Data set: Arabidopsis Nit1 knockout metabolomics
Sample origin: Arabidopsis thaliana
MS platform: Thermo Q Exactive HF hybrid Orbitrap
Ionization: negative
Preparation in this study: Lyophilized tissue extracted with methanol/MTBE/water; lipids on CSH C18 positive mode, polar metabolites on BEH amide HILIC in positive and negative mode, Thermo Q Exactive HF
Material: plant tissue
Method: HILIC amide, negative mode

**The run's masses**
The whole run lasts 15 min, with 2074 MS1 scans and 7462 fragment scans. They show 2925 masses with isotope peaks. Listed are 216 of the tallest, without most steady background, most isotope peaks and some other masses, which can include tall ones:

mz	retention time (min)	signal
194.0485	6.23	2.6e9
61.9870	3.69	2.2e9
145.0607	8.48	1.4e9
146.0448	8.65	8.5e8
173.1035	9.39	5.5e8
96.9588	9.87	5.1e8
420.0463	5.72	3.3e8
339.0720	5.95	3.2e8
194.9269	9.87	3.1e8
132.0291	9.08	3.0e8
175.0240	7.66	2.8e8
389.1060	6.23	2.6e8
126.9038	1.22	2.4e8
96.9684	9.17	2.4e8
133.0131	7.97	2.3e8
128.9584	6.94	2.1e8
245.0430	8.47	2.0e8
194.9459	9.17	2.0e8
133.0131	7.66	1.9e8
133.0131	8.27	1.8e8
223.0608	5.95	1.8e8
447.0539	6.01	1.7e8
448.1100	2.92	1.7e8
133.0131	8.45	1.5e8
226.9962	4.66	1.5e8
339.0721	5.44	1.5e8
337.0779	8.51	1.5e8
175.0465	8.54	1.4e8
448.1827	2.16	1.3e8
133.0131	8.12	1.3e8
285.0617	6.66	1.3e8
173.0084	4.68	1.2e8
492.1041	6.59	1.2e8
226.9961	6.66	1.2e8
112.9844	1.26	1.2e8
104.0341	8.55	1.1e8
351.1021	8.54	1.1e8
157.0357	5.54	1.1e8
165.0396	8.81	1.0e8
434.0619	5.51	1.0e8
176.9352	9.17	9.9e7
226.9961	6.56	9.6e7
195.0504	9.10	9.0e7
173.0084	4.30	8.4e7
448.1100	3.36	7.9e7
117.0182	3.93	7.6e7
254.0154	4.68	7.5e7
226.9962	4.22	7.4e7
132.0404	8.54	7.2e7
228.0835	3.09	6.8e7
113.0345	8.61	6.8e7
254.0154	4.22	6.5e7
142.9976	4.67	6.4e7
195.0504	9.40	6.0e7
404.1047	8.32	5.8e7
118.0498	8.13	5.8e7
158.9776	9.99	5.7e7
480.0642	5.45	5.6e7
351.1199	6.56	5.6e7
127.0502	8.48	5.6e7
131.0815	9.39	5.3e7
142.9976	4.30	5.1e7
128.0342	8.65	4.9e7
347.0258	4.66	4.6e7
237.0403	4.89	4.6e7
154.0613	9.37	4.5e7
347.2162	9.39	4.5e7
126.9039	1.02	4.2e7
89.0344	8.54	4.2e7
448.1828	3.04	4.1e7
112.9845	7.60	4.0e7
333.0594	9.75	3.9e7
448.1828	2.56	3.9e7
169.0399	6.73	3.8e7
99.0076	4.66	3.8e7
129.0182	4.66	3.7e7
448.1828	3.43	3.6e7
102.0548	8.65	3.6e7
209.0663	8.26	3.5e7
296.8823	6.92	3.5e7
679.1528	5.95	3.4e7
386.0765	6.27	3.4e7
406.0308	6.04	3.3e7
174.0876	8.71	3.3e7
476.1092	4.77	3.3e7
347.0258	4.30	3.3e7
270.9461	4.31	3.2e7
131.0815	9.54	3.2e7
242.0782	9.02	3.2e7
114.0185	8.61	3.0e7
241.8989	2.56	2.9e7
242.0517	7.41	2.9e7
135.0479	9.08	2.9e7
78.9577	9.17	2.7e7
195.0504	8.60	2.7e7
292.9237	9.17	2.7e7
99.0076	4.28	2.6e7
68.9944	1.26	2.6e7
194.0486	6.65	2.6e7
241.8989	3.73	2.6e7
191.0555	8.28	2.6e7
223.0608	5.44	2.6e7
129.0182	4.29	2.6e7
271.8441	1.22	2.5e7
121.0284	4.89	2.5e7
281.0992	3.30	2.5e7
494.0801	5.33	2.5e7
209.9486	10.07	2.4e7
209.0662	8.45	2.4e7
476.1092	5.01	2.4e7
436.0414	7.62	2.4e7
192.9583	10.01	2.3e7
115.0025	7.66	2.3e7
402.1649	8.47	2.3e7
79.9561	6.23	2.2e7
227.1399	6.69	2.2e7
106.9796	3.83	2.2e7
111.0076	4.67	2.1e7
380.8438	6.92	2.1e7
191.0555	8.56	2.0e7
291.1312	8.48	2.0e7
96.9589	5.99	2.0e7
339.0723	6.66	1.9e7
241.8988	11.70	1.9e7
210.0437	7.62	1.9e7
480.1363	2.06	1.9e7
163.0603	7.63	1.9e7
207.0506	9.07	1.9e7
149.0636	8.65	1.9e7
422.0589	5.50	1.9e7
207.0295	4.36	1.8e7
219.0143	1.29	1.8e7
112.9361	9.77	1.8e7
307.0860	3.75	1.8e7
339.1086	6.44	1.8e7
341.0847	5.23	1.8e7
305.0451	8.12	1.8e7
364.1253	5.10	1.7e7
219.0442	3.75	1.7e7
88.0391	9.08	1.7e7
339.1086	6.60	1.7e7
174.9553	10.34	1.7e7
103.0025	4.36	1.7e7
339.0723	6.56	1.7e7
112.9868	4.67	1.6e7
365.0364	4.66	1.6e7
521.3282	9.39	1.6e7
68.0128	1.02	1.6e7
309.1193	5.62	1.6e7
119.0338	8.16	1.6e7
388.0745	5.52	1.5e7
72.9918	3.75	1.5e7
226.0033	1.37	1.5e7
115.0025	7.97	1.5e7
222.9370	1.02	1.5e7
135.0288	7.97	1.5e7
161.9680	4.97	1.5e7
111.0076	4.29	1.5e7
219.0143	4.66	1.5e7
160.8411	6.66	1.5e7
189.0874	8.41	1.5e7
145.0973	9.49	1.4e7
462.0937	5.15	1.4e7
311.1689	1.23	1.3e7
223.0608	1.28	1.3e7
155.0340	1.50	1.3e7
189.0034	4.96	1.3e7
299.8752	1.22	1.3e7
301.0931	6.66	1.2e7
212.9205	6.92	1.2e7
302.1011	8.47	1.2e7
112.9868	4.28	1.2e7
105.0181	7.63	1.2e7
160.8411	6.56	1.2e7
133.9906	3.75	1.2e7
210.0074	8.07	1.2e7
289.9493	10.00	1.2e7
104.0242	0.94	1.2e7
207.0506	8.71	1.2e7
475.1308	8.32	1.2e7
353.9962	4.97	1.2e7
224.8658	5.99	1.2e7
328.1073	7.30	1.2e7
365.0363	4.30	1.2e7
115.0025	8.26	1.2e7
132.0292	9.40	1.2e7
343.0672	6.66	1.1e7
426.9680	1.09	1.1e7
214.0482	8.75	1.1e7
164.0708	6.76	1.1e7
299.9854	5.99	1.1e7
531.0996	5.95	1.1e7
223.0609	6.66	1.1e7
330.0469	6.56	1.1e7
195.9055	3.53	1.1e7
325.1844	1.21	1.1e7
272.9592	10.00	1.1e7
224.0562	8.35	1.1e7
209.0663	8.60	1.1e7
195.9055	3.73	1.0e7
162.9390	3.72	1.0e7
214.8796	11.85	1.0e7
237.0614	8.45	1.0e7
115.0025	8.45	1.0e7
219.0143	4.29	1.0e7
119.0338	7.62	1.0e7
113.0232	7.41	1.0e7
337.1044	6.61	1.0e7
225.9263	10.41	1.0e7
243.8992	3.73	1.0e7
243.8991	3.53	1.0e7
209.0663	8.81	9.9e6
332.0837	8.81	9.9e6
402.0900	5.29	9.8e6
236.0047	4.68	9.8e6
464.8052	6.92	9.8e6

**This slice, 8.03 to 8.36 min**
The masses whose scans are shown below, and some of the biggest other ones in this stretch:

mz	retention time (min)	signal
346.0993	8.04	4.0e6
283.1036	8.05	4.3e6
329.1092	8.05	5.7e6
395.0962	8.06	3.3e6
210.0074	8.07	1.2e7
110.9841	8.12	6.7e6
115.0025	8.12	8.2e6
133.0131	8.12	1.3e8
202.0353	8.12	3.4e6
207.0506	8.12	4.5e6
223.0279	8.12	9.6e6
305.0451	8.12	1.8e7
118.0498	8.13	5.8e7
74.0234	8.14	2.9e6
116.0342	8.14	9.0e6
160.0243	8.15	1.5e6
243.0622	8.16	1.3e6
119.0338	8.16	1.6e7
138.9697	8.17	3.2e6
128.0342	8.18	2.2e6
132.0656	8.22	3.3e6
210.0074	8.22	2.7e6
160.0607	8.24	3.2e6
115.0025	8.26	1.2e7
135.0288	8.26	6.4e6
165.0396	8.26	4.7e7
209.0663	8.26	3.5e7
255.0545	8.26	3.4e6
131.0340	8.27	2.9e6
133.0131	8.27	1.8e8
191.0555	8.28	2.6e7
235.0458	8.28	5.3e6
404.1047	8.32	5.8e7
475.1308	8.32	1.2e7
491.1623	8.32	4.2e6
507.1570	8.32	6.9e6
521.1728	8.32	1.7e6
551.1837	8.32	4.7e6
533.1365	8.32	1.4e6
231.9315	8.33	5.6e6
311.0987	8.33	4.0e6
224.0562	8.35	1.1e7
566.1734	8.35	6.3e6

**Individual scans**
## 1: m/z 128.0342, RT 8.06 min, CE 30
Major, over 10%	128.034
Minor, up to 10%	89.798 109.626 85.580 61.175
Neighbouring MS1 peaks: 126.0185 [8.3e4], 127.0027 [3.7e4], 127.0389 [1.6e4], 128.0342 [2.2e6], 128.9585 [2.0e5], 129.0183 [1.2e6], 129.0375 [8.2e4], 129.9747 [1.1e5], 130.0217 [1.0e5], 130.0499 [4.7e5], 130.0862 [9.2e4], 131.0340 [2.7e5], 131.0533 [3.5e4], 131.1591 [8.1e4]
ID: Best ion formula, uncertain: C5H6NO3-. This scan alone may not settle the call.

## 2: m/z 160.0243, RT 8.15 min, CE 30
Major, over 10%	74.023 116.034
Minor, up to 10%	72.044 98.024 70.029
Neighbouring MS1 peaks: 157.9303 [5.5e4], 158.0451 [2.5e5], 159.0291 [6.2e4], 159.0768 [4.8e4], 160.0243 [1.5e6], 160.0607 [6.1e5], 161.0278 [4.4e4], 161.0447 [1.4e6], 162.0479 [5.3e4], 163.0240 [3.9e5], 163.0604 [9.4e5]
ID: Likely formula C5H7NO5 ([M-H]-, ion C5H6NO5-). Confidence 0.85.
Peak assignments:
116.034 C4H6NO3- (loss of CO2)
74.023 C2H4NO2- (loss of C3H2O3)
72.044 C3H6NO- (loss of C2O4)
Chance of each structure for C5H7NO5 [M-H]-:
2-acetamidopropanedioic acid, CC(=O)NC(C(=O)O)C(=O)O 0.15
3-(carboxymethylamino)-3-oxopropanoic acid, O=C(O)CNC(=O)CC(=O)O 0.07
something else 0.78

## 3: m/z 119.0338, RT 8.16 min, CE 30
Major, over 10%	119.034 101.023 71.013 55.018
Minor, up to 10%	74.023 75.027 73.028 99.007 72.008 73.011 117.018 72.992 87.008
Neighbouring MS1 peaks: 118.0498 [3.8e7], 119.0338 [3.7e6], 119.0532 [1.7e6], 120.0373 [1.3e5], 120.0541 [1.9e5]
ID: Composition C4H7O4-; not identified further. Confidence 0.92.
Peak assignments:
119.034 C4H7O4- (precursor)
101.023 C4H5O3- (loss of H2O)
87.008 C3H3O3- (loss of CH4O)
73.028 C3H5O2- (loss of CH2O2)
72.992 C2HO3- (loss of C2H6O)
71.013 C3H3O2- (loss of CH4O2)
55.018 C3H3O- (loss of CH2O2 + H2O)

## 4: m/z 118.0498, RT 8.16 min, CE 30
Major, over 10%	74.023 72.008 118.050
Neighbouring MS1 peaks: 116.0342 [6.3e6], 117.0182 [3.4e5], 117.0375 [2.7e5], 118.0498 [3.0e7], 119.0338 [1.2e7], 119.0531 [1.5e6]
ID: Likely formula C4H9NO3 ([M-H]-, ion C4H8NO3-). This scan alone may not settle the call. Confidence 0.84.
Peak assignments:
118.050 C4H8NO3- (precursor)
74.023 C2H4NO2- (loss of C2H4O)
72.008 C2H2NO2- (loss of C2H6O)
Chance of each structure for C4H9NO3 [M-H]-:
threonine, CC(O)C(N)C(=O)O 0.11
O-methylserine, COCC(N)C(=O)O 0.03
something else 0.86

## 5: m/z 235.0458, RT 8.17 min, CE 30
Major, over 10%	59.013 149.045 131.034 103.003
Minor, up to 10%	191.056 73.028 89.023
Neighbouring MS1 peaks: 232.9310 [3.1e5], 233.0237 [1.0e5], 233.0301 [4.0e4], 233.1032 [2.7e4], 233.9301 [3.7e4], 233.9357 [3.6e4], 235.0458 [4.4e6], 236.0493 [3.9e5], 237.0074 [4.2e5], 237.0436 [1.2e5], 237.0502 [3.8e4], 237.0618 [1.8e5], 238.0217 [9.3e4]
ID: Likely formula C8H12O8 ([M-H]-, ion C8H11O8-). Confidence 0.90.
Peak assignments:
191.056 C7H11O6- (loss of CO2)
149.045 C5H9O5- (loss of C3H2O3)
131.034 C5H7O4- (loss of C3H4O4)
103.003 C3H3O4- (loss of C5H8O4)
73.028 C3H5O2- (loss of C5H6O6)
59.013 C2H3O2- (loss of C6H8O6)

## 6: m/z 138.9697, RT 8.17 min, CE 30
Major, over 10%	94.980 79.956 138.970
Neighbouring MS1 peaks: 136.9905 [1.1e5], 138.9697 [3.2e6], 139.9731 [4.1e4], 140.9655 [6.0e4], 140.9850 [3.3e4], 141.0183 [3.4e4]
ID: [M-H]- of C2H4O5S, probably Sulfoacetic acid, O=C(O)CS(=O)(=O)O. Confidence 0.80.
Peak assignments:
138.970 C2H3O5S- (precursor)
94.980 CH3O3S- (loss of CO2)
Chance of each structure for C2H4O5S [M-H]-:
Sulfoacetic acid, O=C(O)CS(=O)(=O)O 0.80
something else 0.20

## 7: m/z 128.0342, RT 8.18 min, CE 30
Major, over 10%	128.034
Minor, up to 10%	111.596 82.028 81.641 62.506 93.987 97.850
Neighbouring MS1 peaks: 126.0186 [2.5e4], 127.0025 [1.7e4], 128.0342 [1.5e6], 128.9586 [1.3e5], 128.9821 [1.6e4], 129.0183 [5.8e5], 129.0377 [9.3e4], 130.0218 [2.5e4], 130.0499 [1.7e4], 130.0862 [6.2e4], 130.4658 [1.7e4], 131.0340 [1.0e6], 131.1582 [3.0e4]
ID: Composition C5H6NO3-; not identified further. This scan alone may not settle the call.

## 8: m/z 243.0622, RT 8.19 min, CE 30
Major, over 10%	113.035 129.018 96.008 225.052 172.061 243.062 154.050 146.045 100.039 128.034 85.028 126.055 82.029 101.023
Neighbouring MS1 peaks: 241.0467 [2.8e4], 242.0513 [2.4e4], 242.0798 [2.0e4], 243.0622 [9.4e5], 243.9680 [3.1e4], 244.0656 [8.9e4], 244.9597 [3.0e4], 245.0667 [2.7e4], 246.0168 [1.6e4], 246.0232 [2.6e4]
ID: Likely formula C9H12N2O6 ([M-H]-, ion C9H11N2O6-). Confidence 1.00. Likely class: Carboxylic acids and derivatives.
Peak assignments:
243.062 C9H11N2O6- (precursor)
225.052 C9H9N2O5- (loss of H2O)
172.061 C7H10NO4- (loss of C2HNO2)
154.050 C7H8NO3- (loss of C2H3NO3)
146.045 C5H8NO4- (loss of C4H3NO2)
129.018 C5H5O4- (loss of C4H6N2O2)
128.034 C5H6NO3- (loss of C4H5NO3)
126.055 C6H8NO2- (loss of C3H3NO4)
113.035 C4H5N2O2- (loss of C5H6O4)
101.023 C4H5O3- (loss of C5H6N2O3)
100.039 C4H6NO2- (loss of C5H5NO4)
96.008 C4H2NO2- (loss of C5H9NO4)
85.028 C4H5O2- (loss of C5H6N2O4)
82.029 C4H4NO- (loss of C5H7NO5)

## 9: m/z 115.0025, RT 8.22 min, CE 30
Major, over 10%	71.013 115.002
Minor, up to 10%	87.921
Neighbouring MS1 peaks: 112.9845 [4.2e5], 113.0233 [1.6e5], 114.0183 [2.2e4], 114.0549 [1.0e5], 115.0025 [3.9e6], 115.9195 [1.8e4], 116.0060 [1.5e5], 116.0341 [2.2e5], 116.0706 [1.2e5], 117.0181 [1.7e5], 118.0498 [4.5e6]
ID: Likely formula C4H4O4 ([M-H]-, ion C4H3O4-). This scan alone may not settle the call. Confidence 0.86.
Peak assignments:
115.002 C4H3O4- (precursor)
71.013 C3H3O2- (loss of CO2)
Chance of each structure for C4H4O4 [M-H]-:
Fumaric acid, O=C(O)C=CC(=O)O 0.31
3-hydroxy-4-oxobut-2-enoic acid, O=CC(O)=CC(=O)O 0.03
2-methyl-3-oxooxirane-2-carboxylic acid, CC1(C(=O)O)OC1=O 0.03
something else 0.63

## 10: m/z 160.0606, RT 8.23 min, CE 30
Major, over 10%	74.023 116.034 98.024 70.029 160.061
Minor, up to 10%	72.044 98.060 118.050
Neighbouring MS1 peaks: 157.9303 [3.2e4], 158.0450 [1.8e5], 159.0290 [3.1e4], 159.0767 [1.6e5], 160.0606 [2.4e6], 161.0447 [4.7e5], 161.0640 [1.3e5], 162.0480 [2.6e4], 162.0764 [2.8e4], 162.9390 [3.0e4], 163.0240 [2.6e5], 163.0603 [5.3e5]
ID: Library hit: CC(O)=NC(C(=O)O)C(C)O; C6H11NO4; [M-H]-.
Peak assignments:
160.061 C6H10NO4- (precursor)
118.050 C4H8NO3- (loss of C2H2O)
116.034 C4H6NO3- (loss of C2H4O)
98.024 C4H4NO2- (loss of C2H6O2)
74.023 C2H4NO2- glycinate
72.044 C3H6NO- (loss of C3H4O3)
70.029 C3H4NO- (loss of C3H6O3)

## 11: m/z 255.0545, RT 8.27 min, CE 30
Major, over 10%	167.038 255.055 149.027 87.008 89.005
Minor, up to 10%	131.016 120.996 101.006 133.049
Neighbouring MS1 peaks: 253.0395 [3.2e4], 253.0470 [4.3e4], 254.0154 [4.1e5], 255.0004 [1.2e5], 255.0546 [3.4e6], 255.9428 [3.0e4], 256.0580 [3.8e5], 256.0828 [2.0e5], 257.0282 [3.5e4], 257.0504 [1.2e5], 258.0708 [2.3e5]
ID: Likely formula C8H16O7S ([M-H]-, ion C8H15O7S-). Confidence 0.75.
Peak assignments:
255.055 C8H15O7S- (precursor)
167.038 C5H11O4S- (loss of C3H4O3)
149.027 C5H9O3S- (loss of C3H6O4)
131.016 C5H7O2S- (loss of C3H8O5)
120.996 C3H5O3S- (loss of C5H10O4)
101.006 C4H5OS- (loss of C4H10O6)
89.005 C3H5OS- (loss of C5H10O6)
87.008 C3H3O3- (loss of C5H12O4S)
Chance of each structure for C8H16O7S [M-H]-:
O=C(O)C(O)CSCC(O)C(O)C(O)CO (in silico) 0.20
something else 0.80

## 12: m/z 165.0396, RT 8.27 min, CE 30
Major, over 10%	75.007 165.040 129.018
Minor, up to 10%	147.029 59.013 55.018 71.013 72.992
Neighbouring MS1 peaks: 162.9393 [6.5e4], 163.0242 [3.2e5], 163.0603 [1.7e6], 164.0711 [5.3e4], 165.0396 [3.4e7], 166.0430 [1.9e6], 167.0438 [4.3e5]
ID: Composition C5H9O6-; not identified further. Confidence 1.00.
Peak assignments:
165.040 C5H9O6- (precursor)
147.029 C5H7O5- (loss of H2O)
129.018 C5H5O4- (loss of 2 H2O)
75.007 C2H3O3- (loss of C3H6O3)
59.013 C2H3O2- (loss of C3H6O4)

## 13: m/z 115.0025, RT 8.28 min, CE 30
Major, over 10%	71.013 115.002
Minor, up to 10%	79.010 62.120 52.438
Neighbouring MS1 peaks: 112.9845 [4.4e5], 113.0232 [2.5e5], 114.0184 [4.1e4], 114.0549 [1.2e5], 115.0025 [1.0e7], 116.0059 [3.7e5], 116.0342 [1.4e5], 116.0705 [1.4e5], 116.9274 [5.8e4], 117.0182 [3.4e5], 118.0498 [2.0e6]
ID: Likely formula C4H4O4 ([M-H]-, ion C4H3O4-). This scan alone may not settle the call. Confidence 0.78.
Peak assignments:
115.002 C4H3O4- (precursor)
71.013 C3H3O2- (loss of CO2)
Chance of each structure for C4H4O4 [M-H]-:
Fumaric acid, O=C(O)C=CC(=O)O 0.33
3-hydroxy-4-oxobut-2-enoic acid, O=CC(O)=CC(=O)O 0.03
something else 0.64

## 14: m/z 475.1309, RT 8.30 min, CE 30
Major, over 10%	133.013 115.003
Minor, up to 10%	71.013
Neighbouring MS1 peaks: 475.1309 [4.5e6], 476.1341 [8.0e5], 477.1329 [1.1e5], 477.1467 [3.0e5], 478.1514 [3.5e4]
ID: Best ion formula, uncertain: C16H27O16-. Confidence 0.51.
Peak assignments:
133.013 C4H5O5-
115.003 C4H3O4-
71.013 C3H3O2-

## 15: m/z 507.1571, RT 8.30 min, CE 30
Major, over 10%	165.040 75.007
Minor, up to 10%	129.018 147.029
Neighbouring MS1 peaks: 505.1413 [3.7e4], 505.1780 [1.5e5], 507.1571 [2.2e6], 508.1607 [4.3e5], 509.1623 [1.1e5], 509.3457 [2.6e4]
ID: Candidate ion formulas, none certain: C18H27N4O13-, score 0.28. By mass alone: 75.007 C2H3O3-.

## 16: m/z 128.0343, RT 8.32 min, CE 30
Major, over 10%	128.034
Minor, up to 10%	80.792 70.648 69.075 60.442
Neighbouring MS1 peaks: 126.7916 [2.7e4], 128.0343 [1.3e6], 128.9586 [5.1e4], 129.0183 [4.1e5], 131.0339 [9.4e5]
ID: Composition C5H6NO3-; not identified further. This scan alone may not settle the call.

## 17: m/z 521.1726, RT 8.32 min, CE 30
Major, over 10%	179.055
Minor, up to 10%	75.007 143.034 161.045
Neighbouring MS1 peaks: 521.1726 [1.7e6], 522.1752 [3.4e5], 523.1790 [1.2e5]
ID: Best ion formula, uncertain: C18H33O17-. Confidence 0.67.
Peak assignments:
179.055 C6H11O6-
143.034 C6H7O4-
75.007 C2H3O3-

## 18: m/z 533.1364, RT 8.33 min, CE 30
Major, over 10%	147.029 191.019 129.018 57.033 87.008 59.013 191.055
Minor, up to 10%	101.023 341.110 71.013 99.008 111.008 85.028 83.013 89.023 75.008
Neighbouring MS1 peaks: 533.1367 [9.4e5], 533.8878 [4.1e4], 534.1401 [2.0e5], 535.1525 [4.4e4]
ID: Likely formula C18H30O18 ([M-H]-, ion C18H29O18-). Confidence 0.86.
Peak assignments:
191.055 C7H11O6-
191.019 C6H7O7-
147.029 C5H7O5-
129.018 C5H5O4-
111.008 C5H3O3-
101.023 C4H5O3-
99.008 C4H3O3-
87.008 C3H3O3-
85.028 C4H5O2-
71.013 C3H3O2-
59.013 C2H3O2-
57.033 C3H5O-

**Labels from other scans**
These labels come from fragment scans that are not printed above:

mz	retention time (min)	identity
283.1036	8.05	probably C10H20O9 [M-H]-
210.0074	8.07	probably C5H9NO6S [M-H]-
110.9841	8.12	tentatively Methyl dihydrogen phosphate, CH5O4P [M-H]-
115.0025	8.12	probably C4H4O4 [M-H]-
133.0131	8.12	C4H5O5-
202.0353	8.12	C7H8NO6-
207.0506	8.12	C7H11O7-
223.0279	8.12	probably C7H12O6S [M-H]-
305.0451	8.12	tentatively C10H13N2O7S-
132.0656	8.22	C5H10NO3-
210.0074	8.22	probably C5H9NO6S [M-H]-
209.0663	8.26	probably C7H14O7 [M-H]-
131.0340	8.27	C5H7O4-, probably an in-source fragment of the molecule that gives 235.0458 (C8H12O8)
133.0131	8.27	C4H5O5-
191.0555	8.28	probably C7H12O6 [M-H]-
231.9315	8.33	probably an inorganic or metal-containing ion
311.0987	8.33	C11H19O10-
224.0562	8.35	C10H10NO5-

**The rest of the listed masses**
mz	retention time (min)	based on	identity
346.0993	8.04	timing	probably [M+NO3]- of the molecule that gives 283.1036 (C10H20O9)
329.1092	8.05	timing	probably [M+HCOO]- of the molecule that gives 283.1036 (C10H20O9)
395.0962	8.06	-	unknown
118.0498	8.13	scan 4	probably C4H9NO3 [M-H]-
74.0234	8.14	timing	probably an in-source fragment of the molecule that gives 118.0498 (C4H9NO3)
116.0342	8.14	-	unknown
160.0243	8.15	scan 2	probably C5H7NO5 [M-H]-
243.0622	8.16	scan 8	probably C9H12N2O6 [M-H]-
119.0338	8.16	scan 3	C4H7O4-
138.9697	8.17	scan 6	likely Sulfoacetic acid, C2H4O5S [M-H]-
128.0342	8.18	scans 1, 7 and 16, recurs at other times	tentatively C5H6NO3- (perhaps background, or a peak's tail)
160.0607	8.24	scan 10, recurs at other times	putatively CC(O)=NC(C(=O)O)C(C)O, C6H11NO4 [M-H]- (perhaps background, or a peak's tail)
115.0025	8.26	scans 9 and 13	probably C4H4O4 [M-H]-
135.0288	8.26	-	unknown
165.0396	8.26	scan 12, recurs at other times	C5H9O6- (perhaps background, or a peak's tail)
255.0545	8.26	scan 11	probably C8H16O7S [M-H]-
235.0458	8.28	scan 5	probably C8H12O8 [M-H]-
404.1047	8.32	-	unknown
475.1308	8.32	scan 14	tentatively C16H27O16-
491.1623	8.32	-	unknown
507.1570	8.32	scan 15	unknown
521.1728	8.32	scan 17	tentatively C18H33O17-
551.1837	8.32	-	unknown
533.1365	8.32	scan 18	probably C18H30O18 [M-H]-
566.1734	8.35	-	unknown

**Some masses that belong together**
- At 8.05 min, 3 masses probably come from one molecule, C10H20O9: 283.1036 [M-H]-, 329.1092 [M+HCOO]- and 346.0993 [M+NO3]-.
- At 8.13 min, 2 masses probably come from one molecule, C4H9NO3: 118.0498 [M-H]- and 74.0234 fragment.
- At 8.28 min, 2 masses probably come from one molecule, C8H12O8: 235.0458 [M-H]- and 131.0340 fragment.